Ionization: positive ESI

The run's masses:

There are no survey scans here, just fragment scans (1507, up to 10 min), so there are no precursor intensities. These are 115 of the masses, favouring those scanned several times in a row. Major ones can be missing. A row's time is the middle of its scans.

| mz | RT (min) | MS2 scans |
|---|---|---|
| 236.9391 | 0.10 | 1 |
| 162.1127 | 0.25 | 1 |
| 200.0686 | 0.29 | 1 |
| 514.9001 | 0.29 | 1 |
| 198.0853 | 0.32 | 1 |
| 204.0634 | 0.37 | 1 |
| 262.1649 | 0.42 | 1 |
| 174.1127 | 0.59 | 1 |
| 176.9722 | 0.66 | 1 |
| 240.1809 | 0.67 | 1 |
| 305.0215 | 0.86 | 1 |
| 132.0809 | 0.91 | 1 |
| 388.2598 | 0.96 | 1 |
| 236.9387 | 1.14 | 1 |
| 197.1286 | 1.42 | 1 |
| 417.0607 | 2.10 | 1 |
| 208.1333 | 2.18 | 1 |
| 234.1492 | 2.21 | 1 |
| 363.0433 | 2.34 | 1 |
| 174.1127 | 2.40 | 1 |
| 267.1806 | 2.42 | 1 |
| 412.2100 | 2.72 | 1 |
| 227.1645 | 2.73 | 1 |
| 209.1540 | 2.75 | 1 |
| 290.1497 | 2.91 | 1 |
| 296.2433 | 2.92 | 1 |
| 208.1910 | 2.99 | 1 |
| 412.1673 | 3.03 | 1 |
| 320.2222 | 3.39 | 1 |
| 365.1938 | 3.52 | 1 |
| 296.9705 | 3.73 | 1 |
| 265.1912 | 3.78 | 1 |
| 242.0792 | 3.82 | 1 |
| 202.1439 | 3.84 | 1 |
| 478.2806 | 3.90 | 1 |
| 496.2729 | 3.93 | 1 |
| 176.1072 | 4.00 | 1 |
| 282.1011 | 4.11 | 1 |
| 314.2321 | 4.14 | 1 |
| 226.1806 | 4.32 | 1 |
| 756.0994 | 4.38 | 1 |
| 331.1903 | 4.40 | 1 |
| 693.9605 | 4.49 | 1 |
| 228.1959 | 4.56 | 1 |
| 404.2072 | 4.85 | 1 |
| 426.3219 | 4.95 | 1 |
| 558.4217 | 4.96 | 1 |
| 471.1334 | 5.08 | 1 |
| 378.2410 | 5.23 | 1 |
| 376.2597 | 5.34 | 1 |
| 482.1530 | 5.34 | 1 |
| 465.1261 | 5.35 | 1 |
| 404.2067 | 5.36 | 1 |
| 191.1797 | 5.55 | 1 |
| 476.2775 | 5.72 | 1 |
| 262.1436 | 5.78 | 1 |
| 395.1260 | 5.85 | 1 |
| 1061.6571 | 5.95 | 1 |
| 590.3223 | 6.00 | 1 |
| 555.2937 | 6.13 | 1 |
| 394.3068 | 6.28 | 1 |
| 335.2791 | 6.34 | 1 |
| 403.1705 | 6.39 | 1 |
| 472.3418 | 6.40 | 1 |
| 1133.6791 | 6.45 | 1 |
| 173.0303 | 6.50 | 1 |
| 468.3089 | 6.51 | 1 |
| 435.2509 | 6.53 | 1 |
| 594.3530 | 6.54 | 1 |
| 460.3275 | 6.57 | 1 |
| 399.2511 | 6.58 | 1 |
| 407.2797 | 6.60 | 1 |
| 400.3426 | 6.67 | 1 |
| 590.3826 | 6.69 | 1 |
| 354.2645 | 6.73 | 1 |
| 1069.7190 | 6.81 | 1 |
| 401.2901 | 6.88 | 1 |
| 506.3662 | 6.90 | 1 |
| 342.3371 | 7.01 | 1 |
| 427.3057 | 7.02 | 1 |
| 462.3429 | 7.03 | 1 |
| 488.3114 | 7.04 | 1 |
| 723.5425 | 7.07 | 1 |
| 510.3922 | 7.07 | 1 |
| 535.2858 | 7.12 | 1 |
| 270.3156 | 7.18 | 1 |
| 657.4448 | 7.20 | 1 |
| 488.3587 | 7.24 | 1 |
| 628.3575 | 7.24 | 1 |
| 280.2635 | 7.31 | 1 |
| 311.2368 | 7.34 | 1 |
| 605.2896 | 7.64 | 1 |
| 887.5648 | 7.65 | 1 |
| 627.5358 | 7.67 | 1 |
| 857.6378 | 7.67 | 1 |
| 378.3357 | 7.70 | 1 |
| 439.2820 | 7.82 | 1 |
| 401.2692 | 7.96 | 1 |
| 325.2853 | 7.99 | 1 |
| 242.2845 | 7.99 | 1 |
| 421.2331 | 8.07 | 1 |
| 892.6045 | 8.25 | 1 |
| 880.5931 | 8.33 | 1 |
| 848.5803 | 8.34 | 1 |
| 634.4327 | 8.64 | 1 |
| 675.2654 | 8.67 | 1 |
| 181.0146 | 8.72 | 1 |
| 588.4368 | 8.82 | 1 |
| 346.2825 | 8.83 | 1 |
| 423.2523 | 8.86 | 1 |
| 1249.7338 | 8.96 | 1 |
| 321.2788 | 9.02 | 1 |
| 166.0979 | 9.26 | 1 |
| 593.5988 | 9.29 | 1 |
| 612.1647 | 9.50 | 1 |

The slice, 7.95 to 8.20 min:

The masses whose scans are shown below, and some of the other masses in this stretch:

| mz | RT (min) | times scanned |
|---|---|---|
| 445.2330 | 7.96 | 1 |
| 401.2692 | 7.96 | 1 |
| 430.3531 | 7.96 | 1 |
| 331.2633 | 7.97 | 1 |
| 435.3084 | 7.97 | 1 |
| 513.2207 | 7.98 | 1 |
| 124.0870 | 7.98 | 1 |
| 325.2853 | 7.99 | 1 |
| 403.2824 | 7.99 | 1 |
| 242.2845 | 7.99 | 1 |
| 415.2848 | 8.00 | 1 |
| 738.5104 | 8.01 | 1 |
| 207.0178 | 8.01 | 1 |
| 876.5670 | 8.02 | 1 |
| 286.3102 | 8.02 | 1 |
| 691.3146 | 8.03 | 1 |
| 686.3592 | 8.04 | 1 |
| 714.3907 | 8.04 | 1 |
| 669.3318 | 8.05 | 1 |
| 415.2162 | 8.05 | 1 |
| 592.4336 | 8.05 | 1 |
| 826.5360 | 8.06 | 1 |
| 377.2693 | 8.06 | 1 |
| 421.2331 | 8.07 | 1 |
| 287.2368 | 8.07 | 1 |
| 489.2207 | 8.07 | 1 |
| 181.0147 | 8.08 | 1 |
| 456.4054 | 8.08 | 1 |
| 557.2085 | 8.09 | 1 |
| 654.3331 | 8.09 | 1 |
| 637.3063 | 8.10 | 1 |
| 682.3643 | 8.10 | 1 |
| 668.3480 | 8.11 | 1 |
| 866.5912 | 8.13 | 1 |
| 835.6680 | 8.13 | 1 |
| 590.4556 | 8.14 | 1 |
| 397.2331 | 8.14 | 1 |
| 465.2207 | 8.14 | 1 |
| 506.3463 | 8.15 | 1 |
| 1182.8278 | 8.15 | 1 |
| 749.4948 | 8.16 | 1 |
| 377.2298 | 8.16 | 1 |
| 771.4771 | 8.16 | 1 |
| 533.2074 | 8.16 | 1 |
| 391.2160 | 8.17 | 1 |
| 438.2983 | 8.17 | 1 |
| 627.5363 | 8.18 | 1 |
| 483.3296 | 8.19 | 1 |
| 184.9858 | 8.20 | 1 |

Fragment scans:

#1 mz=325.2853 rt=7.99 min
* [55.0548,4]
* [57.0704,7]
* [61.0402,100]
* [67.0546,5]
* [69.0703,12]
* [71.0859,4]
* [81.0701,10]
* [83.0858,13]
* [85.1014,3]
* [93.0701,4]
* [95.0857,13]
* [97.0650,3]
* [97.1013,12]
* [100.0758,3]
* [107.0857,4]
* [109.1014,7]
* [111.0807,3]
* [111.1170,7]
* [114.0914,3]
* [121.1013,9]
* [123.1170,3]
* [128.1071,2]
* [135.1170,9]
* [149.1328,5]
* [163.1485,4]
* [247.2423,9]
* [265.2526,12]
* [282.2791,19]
Composition C19H37N2O2+; not identified further. (p = 1.00). Class: Carboximidic acids and derivatives.
Fragment ions:
- m/z 282.2791 C18H36NO+
- m/z 265.2526 C18H33O+
- m/z 247.2423 C18H31+
- m/z 149.1328 C11H17+
- m/z 135.1170 C10H15+
- m/z 121.1013 C9H13+
- m/z 111.1170 C8H15+
- m/z 109.1014 C8H13+
- m/z 107.0857 C8H11+
- m/z 97.1013 C7H13+
- m/z 95.0857 C7H11+
- m/z 83.0858 C6H11+
- m/z 81.0701 C6H9+
- m/z 71.0859 C5H11+
- m/z 69.0703 C5H9+
- m/z 67.0546 C5H7+
- m/z 57.0704 C4H9+

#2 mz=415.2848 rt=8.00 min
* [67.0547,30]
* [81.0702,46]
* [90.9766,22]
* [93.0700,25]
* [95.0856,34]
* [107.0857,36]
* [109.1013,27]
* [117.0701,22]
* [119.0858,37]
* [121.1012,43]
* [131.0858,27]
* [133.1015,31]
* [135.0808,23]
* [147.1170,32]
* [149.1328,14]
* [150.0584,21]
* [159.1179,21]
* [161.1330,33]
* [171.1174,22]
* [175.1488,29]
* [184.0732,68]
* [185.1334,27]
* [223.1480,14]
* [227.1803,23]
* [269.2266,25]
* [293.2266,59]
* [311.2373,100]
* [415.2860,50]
Precursor ion composition C26H39O4+; no structure assigned.
Fragment ions:
- m/z 415.2860 C26H39O4+ precursor
- m/z 311.2373 C22H31O+
- m/z 293.2266 C22H29+
- m/z 269.2266 C20H29+
- m/z 227.1803 C17H23+
- m/z 223.1480 C17H19+
- m/z 185.1334 C14H17+
- m/z 175.1488 C13H19+
- m/z 171.1174 C13H15+
- m/z 161.1330 C12H17+
- m/z 159.1179 C12H15+
- m/z 149.1328 C11H17+
- m/z 147.1170 C11H15+
- m/z 135.0808 C9H11O+
- m/z 133.1015 C10H13+
- m/z 131.0858 C10H11+
- m/z 121.1012 C9H13+
- m/z 119.0858 C9H11+
- m/z 117.0701 C9H9+
- m/z 109.1013 C8H13+
- m/z 107.0857 C8H11+
- m/z 95.0856 C7H11+
- m/z 93.0700 C7H9+
- m/z 81.0702 C6H9+
- m/z 67.0547 C5H7+

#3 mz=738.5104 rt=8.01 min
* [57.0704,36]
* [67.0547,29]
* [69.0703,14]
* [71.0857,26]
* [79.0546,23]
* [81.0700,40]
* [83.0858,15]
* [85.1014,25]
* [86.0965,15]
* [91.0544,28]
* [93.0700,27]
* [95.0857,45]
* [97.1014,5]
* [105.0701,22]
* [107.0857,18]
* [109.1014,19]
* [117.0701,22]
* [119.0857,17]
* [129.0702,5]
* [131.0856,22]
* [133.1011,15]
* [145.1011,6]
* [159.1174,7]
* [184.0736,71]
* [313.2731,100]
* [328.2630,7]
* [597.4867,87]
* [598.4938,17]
Composition C41H73NO8P+; not identified further. (p = 1.00).
Fragment ions:
- m/z 328.2630 C22H34NO+
- m/z 313.2731 C19H37O3+
- m/z 184.0736 C5H15NO4P+
- m/z 159.1174 C12H15+
- m/z 145.1011 C11H13+
- m/z 133.1011 C10H13+
- m/z 131.0856 C10H11+
- m/z 129.0702 C10H9+
- m/z 119.0857 C9H11+
- m/z 117.0701 C9H9+
- m/z 109.1014 C8H13+
- m/z 107.0857 C8H11+
- m/z 105.0701 C8H9+
- m/z 97.1014 C7H13+
- m/z 95.0857 C7H11+
- m/z 93.0700 C7H9+
- m/z 91.0544 C7H7+
- m/z 86.0965 C5H12N+
- m/z 85.1014 C6H13+
- m/z 83.0858 C6H11+
- m/z 81.0700 C6H9+
- m/z 79.0546 C6H7+
- m/z 71.0857 C5H11+
- m/z 69.0703 C5H9+
- m/z 67.0547 C5H7+
- m/z 57.0704 C4H9+

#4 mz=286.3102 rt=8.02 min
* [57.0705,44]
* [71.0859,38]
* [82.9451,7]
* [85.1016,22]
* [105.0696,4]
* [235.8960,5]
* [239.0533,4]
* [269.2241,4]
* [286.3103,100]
Composition C18H40NO+; not identified further. (p = 1.00).
Fragment ions:
- m/z 286.3103 C18H40NO+ precursor
- m/z 85.1016 C6H13+
- m/z 71.0859 C5H11+
- m/z 57.0705 C4H9+

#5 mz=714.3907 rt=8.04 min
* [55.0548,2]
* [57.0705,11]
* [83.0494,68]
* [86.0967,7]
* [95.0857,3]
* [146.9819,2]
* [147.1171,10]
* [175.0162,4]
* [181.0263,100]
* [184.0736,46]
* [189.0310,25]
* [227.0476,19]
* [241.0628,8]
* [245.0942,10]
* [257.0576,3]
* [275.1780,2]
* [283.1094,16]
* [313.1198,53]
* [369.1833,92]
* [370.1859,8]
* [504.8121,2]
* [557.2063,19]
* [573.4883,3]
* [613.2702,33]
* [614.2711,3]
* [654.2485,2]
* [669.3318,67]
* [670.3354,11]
Mass differences fit C2H7N to 669.3318. Low-mass fragments fit 147.1171 C11H15+, 86.0967 C5H12N+, 83.0494 C5H7O+, 57.0705 C4H9+. No confident formula. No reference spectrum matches.

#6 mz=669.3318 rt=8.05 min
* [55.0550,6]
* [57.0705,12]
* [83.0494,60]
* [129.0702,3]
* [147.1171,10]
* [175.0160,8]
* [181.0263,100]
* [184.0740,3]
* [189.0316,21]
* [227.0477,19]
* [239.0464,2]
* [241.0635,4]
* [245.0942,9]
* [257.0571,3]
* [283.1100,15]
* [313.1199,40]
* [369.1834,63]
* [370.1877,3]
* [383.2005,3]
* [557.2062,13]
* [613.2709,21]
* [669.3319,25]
Ion C34H55O9P2+, likely [M+H]+ of C34H54O9P2; structure open. (p = 0.84).
Candidates for C34H54O9P2 [M+H]+, with the chance of each:
- COP(=O)(OCC1(CO)COP(=O)(Oc2ccc(C(C)(C)C)cc2C(C)(C)C)OC1)Oc1ccc(C(C)(C)C)cc1C(C)(C)C (in silico), p=19%
- none of these, p=81%
Fragment ions:
- m/z 669.3319 C34H55O9P2+ precursor
- m/z 613.2709 C30H47O9P2+
- m/z 557.2062 C26H39O9P2+
- m/z 369.1834 C19H30O5P+
- m/z 313.1199 C15H22O5P+
- m/z 283.1100 C14H20O4P+
- m/z 245.0942 C11H18O4P+
- m/z 227.0477 C10H12O4P+
- m/z 189.0316 C7H10O4P+
- m/z 181.0263 C5H10O5P+
- m/z 175.0160 C6H8O4P+
- m/z 147.1171 C11H15+
- m/z 83.0494 C5H7O+
- m/z 57.0705 C4H9+
- m/z 55.0550 C4H7+

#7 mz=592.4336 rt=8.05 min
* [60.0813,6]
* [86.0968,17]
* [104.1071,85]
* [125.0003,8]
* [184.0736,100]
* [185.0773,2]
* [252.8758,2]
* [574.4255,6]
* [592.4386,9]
Level 3: LPC 23:1 | C31H62NO7P | [M+H]+.
Fragment ions:
- m/z 592.4386 C31H63NO7P+ precursor
- m/z 574.4255 C31H61NO6P+
- m/z 184.0736 C5H15NO4P+
- m/z 125.0003 C2H6O4P+
- m/z 104.1071 C5H14NO+
- m/z 86.0968 C5H12N+
- m/z 60.0813 C3H10N+

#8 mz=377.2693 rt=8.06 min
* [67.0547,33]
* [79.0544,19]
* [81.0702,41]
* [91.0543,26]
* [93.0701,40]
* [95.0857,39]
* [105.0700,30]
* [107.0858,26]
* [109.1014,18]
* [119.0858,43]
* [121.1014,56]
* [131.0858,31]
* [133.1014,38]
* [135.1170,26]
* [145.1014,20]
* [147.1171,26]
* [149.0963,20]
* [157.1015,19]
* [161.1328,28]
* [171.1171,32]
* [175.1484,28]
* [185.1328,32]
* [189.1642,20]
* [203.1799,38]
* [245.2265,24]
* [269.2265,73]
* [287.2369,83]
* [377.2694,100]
Composition C23H37O4+; not identified further. (p = 0.99). Class: Fatty Acyls.
Fragment ions:
- m/z 377.2694 C23H37O4+ precursor
- m/z 287.2369 C20H31O+
- m/z 269.2265 C20H29+
- m/z 245.2265 C18H29+
- m/z 203.1799 C15H23+
- m/z 189.1642 C14H21+
- m/z 185.1328 C14H17+
- m/z 175.1484 C13H19+
- m/z 171.1171 C13H15+
- m/z 161.1328 C12H17+
- m/z 157.1015 C12H13+
- m/z 149.0963 C10H13O+
- m/z 147.1171 C11H15+
- m/z 145.1014 C11H13+
- m/z 135.1170 C10H15+
- m/z 133.1014 C10H13+
- m/z 131.0858 C10H11+
- m/z 121.1014 C9H13+
- m/z 119.0858 C9H11+
- m/z 109.1014 C8H13+
- m/z 107.0858 C8H11+
- m/z 105.0700 C8H9+
- m/z 95.0857 C7H11+
- m/z 93.0701 C7H9+
- m/z 91.0543 C7H7+
- m/z 81.0702 C6H9+
- m/z 79.0544 C6H7+
- m/z 67.0547 C5H7+

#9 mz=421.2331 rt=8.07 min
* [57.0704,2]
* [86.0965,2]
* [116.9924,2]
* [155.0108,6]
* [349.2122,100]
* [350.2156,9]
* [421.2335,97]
Best ion formula, uncertain: C18H39NaO7P+. A better scan would help confirm this. (p = 0.74).
Candidates for C18H39O7P [M+Na]+, with the chance of each:
- Tri(butoxyethyl)phosphate, CCCCOCCOP(=O)(OCCOCCCC)OCCOCCCC, p=11%
- none of these, p=89%
Fragment ions:
- m/z 421.2335 C18H39NaO7P+ precursor
- m/z 349.2122 C15H35NaO5P+

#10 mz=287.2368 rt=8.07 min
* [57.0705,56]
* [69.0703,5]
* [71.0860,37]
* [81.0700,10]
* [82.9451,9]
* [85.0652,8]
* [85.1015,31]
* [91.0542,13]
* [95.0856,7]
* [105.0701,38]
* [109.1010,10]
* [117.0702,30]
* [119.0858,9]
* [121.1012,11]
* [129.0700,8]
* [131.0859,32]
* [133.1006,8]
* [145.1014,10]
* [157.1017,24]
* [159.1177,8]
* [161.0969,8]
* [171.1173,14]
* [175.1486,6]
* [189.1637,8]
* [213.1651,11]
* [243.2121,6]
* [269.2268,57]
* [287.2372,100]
Composition C20H31O+; not identified further. (p = 1.00).
Fragment ions:
- m/z 287.2372 C20H31O+ precursor
- m/z 269.2268 C20H29+
- m/z 243.2121 C18H27+
- m/z 213.1651 C16H21+
- m/z 189.1637 C14H21+
- m/z 175.1486 C13H19+
- m/z 171.1173 C13H15+
- m/z 161.0969 C11H13O+
- m/z 159.1177 C12H15+
- m/z 157.1017 C12H13+
- m/z 145.1014 C11H13+
- m/z 133.1006 C10H13+
- m/z 131.0859 C10H11+
- m/z 129.0700 C10H9+
- m/z 121.1012 C9H13+
- m/z 119.0858 C9H11+
- m/z 117.0702 C9H9+
- m/z 109.1010 C8H13+
- m/z 105.0701 C8H9+
- m/z 95.0856 C7H11+
- m/z 91.0542 C7H7+
- m/z 85.1015 C6H13+
- m/z 85.0652 C5H9O+
- m/z 81.0700 C6H9+
- m/z 71.0860 C5H11+
- m/z 69.0703 C5H9+
- m/z 57.0705 C4H9+

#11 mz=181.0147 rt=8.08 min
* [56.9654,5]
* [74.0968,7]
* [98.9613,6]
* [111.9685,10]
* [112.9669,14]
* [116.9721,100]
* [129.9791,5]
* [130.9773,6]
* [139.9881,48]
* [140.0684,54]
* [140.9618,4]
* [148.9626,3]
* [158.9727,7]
Likely inorganic or metal-containing ion. (p = 0.80)

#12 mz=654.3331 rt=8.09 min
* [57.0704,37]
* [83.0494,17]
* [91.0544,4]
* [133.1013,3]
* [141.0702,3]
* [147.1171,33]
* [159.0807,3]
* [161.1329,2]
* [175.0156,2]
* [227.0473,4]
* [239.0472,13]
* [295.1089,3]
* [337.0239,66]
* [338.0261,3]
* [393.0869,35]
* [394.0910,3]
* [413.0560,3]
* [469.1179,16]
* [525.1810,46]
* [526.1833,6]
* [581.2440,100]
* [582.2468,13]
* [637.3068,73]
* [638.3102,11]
[M+NH4]+ of C33H50O8P2; best candidate, uncertain: CC(C)(C)c1ccc(OP2(=O)OCC3(CO2)COP(=O)(Oc2ccc(C(C)(C)C)cc2C(C)(C)C)OC3)c(C(C)(C)C)c1. (p = 0.64). Class: Organic phosphoric acids and derivatives.
Candidates for C33H50O8P2 [M+NH4]+, with the chance of each:
- CC(C)(C)c1ccc(OP2(=O)OCC3(CO2)COP(=O)(Oc2ccc(C(C)(C)C)cc2C(C)(C)C)OC3)c(C(C)(C)C)c1, p=64%
- none of these, p=36%
Fragment ions:
- m/z 637.3068 C33H51O8P2+
- m/z 581.2440 C29H43O8P2+
- m/z 525.1810 C25H35O8P2+
- m/z 469.1179 C21H27O8P2+
- m/z 393.0869 C15H23O8P2+
- m/z 337.0239 C11H15O8P2+
- m/z 239.0472 C11H12O4P+
- m/z 147.1171 C11H15+
- m/z 83.0494 C5H7O+
- m/z 57.0704 C4H9+

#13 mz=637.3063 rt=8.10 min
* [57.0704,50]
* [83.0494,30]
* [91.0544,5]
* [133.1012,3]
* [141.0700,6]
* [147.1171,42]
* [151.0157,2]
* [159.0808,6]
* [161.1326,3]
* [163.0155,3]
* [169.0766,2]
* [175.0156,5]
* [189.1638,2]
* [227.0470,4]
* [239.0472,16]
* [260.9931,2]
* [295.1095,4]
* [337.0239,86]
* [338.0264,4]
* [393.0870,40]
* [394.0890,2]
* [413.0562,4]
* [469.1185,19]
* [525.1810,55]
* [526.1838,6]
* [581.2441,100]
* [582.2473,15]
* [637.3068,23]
Comes out with scan 12, and the two masses fit one molecule, C33H50O8P2, as [M+NH4]+ there and [M+H]+ here. So this ion is probably C33H51O8P2+.
Candidates for C33H50O8P2 [M+H]+, with the chance of each:
- CC(C)(C)c1ccc(OP2(=O)OCC3(CO2)COP(=O)(Oc2ccc(C(C)(C)C)cc2C(C)(C)C)OC3)c(C(C)(C)C)c1, p=49%
- none of these, p=51%
Fragment ions:
- m/z 637.3068 C33H51O8P2+ precursor
- m/z 581.2441 C29H43O8P2+
- m/z 525.1810 C25H35O8P2+
- m/z 469.1185 C21H27O8P2+
- m/z 413.0562 C17H19O8P2+
- m/z 393.0870 C15H23O8P2+
- m/z 337.0239 C11H15O8P2+
- m/z 295.1095 C15H20O4P+
- m/z 239.0472 C11H12O4P+
- m/z 227.0470 C10H12O4P+
- m/z 175.0156 C6H8O4P+
- m/z 159.0808 C11H11O+
- m/z 147.1171 C11H15+
- m/z 141.0700 C11H9+
- m/z 91.0544 C7H7+
- m/z 83.0494 C5H7O+
- m/z 57.0704 C4H9+

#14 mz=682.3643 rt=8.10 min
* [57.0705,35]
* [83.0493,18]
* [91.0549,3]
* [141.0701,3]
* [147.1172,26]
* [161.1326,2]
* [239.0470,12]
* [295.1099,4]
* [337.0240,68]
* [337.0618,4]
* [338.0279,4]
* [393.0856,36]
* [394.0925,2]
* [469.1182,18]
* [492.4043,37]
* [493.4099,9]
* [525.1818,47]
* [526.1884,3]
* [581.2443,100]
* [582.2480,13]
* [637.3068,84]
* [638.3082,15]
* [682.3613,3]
Mass differences fit C2H7N to 637.3068. Low-mass fragments fit 147.1172 C11H15+, 83.0493 C5H7O+, 57.0705 C4H9+. No confident formula. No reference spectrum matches.

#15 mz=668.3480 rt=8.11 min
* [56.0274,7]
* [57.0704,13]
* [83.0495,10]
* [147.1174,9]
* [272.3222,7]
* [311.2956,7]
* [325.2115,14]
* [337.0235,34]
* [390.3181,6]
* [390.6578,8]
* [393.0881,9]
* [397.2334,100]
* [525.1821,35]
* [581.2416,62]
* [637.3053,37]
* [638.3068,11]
Best ion formula, uncertain: C34H56NO8P2+. Another ion of the same compound would help confirm this. (p = 0.77).
Fragment ions:
- m/z 637.3053 C33H51O8P2+
- m/z 581.2416 C29H43O8P2+
- m/z 525.1821 C25H35O8P2+
- m/z 393.0881 C15H23O8P2+
- m/z 337.0235 C11H15O8P2+
- m/z 311.2956 C20H39O2+
- m/z 147.1174 C11H15+
- m/z 83.0495 C5H7O+
- m/z 57.0704 C4H9+

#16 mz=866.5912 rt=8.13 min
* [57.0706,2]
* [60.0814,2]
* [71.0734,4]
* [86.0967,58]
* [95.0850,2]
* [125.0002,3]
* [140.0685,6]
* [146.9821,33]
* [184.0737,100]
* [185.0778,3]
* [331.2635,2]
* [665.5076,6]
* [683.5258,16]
Tentatively the lipid PC 40:6;O2 (C48H84NO10P, [M+H]+). (p = 0.60).
Fragment ions:
- m/z 184.0737 C5H15NO4P+
- m/z 86.0967 C5H12N+

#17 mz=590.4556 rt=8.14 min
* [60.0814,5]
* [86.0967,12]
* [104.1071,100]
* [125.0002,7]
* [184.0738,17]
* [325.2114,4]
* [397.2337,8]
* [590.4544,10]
Tentatively the lipid LPC O-24:2 (C32H64NO6P, [M+H]+). (p = 0.65).
Fragment ions:
- m/z 590.4544 C32H65NO6P+ precursor
- m/z 184.0738 C5H15NO4P+
- m/z 125.0002 C2H6O4P+
- m/z 104.1071 C5H14NO+
- m/z 86.0967 C5H12N+
- m/z 60.0814 C3H10N+

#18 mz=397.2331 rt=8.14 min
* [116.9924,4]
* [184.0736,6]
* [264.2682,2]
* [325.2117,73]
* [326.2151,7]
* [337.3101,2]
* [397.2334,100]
Formula candidates: C20H33N2O6+ 0.18. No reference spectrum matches.

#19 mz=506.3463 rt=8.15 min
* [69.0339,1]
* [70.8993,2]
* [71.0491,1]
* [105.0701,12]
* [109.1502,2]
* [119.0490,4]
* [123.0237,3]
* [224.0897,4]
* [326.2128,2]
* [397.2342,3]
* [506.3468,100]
Ion C27H49NNaO6+, likely [M+Na]+ of C27H49NO6; structure open. Another ion of the same compound would help confirm this. (p = 0.86).
Fragment ions:
- m/z 506.3468 C27H49NNaO6+ precursor
- m/z 224.0897 C9H15NNaO4+
- m/z 119.0490 C8H7O+
- m/z 105.0701 C8H9+
- m/z 71.0491 C4H7O+
- m/z 69.0339 C4H5O+

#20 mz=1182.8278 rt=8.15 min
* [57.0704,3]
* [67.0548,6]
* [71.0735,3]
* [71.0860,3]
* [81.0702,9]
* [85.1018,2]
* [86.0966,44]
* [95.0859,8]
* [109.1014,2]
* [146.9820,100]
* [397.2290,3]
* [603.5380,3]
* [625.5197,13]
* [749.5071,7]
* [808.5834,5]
Low-mass fragments fit 95.0859 C7H11+, 86.0966 C5H12N+, 81.0702 C6H9+, 67.0548 C5H7+. Possible markers: 86.0966 (leucine or isoleucine immonium). No confident formula. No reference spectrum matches.

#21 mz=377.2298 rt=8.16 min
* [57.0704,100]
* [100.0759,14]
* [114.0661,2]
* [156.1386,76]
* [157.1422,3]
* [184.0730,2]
Low-mass fragments fit 156.1386 C9H18NO+, 100.0759 C5H10NO+, 57.0704 C4H9+. No confident formula. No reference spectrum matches.

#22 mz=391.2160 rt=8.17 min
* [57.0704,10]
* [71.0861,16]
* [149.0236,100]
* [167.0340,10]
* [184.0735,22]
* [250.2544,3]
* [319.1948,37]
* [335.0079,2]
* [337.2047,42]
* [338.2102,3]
Low-mass fragments fit 71.0861 C5H11+, 57.0704 C4H9+. No confident formula. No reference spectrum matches.

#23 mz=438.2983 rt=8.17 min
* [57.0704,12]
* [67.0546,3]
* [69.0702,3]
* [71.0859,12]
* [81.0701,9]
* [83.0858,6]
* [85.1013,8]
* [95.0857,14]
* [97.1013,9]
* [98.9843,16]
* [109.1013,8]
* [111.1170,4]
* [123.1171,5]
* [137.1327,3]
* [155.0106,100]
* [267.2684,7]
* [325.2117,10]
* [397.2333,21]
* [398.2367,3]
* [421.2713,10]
Composition C21H45NO6P+; not identified further. (p = 0.99).
Candidates for C21H41O6P [M+NH4]+, with the chance of each:
- CPA(18:0/0:0), CCCCCCCCCCCCCCCCCC(=O)OCC1COP(=O)(O)O1, p=45%
- CCCCCCCC=CCCCCCCCCC1OCC(COP(=O)(O)O)O1, p=3%
- none of these, p=52%
Fragment ions:
- m/z 421.2713 C21H42O6P+
- m/z 267.2684 C18H35O+
- m/z 155.0106 C3H8O5P+
- m/z 123.1171 C9H15+
- m/z 111.1170 C8H15+
- m/z 109.1013 C8H13+
- m/z 98.9843 H4O4P+
- m/z 97.1013 C7H13+
- m/z 95.0857 C7H11+
- m/z 85.1013 C6H13+
- m/z 83.0858 C6H11+
- m/z 81.0701 C6H9+
- m/z 71.0859 C5H11+
- m/z 57.0704 C4H9+

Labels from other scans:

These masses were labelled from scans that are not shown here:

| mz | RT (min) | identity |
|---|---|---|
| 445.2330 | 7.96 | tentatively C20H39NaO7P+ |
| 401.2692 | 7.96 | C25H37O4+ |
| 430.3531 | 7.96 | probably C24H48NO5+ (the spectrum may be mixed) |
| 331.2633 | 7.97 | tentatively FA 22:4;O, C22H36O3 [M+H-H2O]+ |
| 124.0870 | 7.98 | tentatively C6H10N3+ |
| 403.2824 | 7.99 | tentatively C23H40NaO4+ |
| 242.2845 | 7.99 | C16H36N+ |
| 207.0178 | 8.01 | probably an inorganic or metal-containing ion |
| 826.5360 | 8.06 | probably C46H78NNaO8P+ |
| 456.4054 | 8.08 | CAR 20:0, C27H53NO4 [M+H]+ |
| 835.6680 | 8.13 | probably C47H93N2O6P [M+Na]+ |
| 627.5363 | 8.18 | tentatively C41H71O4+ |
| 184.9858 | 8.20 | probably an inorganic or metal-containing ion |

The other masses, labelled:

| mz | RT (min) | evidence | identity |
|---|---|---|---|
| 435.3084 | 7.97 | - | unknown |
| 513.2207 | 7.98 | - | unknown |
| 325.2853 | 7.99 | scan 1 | C19H37N2O2+ |
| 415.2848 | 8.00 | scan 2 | C26H39O4+ |
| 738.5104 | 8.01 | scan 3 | C41H73NO8P+ |
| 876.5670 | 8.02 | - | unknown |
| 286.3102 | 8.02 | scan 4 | C18H40NO+ |
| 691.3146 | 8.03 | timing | probably [M+Na]+ of the molecule that gives 669.3318 (C34H54O9P2) |
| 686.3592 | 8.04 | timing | probably [M+NH4]+ of the molecule that gives 669.3318 (C34H54O9P2) |
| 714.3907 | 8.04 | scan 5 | unknown |
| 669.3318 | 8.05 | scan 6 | probably C34H54O9P2 [M+H]+ |
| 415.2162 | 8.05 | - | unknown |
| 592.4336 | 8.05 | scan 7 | LPC 23:1, C31H62NO7P [M+H]+ |
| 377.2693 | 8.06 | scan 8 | C23H37O4+ |
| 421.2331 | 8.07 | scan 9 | tentatively C18H39NaO7P+ |
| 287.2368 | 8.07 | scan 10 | C20H31O+ |
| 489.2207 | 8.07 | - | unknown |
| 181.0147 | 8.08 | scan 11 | probably an inorganic or metal-containing ion |
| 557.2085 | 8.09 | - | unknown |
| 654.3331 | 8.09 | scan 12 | tentatively CC(C)(C)c1ccc(OP2(=O)OCC3(CO2)COP(=O)(Oc2ccc(C(C)(C)C)cc2C(C)(C)C)OC3)c(C(C)(C)C)c1, C33H50O8P2 [M+NH4]+, usually a lab contaminant |
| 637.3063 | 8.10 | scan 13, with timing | probably [M+H]+ of the molecule that gives 654.3331 (C33H50O8P2), usually a lab contaminant |
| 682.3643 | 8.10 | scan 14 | unknown |
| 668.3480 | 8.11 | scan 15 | tentatively C34H56NO8P2+ |
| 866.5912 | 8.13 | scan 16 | tentatively PC 40:6;O2, C48H84NO10P [M+H]+ |
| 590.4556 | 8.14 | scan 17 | tentatively LPC O-24:2, C32H64NO6P [M+H]+ |
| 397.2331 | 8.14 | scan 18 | unknown |
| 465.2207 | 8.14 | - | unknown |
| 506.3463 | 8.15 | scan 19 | probably C27H49NO6 [M+Na]+ |
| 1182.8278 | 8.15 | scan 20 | unknown |
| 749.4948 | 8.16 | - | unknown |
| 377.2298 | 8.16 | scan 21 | unknown |
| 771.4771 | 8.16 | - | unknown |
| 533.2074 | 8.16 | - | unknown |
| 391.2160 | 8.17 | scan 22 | unknown |
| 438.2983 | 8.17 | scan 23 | C21H45NO6P+ |
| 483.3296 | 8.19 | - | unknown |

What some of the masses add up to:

- At 8.05 min, 3 masses probably come from one molecule, C34H54O9P2: 669.3318 [M+H]+, 691.3146 [M+Na]+ and 686.3592 [M+NH4]+.
- At 8.09 min, 2 masses probably come from one molecule, tentatively CC(C)(C)c1ccc(OP2(=O)OCC3(CO2)COP(=O)(Oc2ccc(C(C)(C)C)cc2C(C)(C)C)OC3)c(C(C)(C)C)c1 (C33H50O8P2), usually a lab contaminant: 654.3331 [M+NH4]+ and 637.3063 [M+H]+.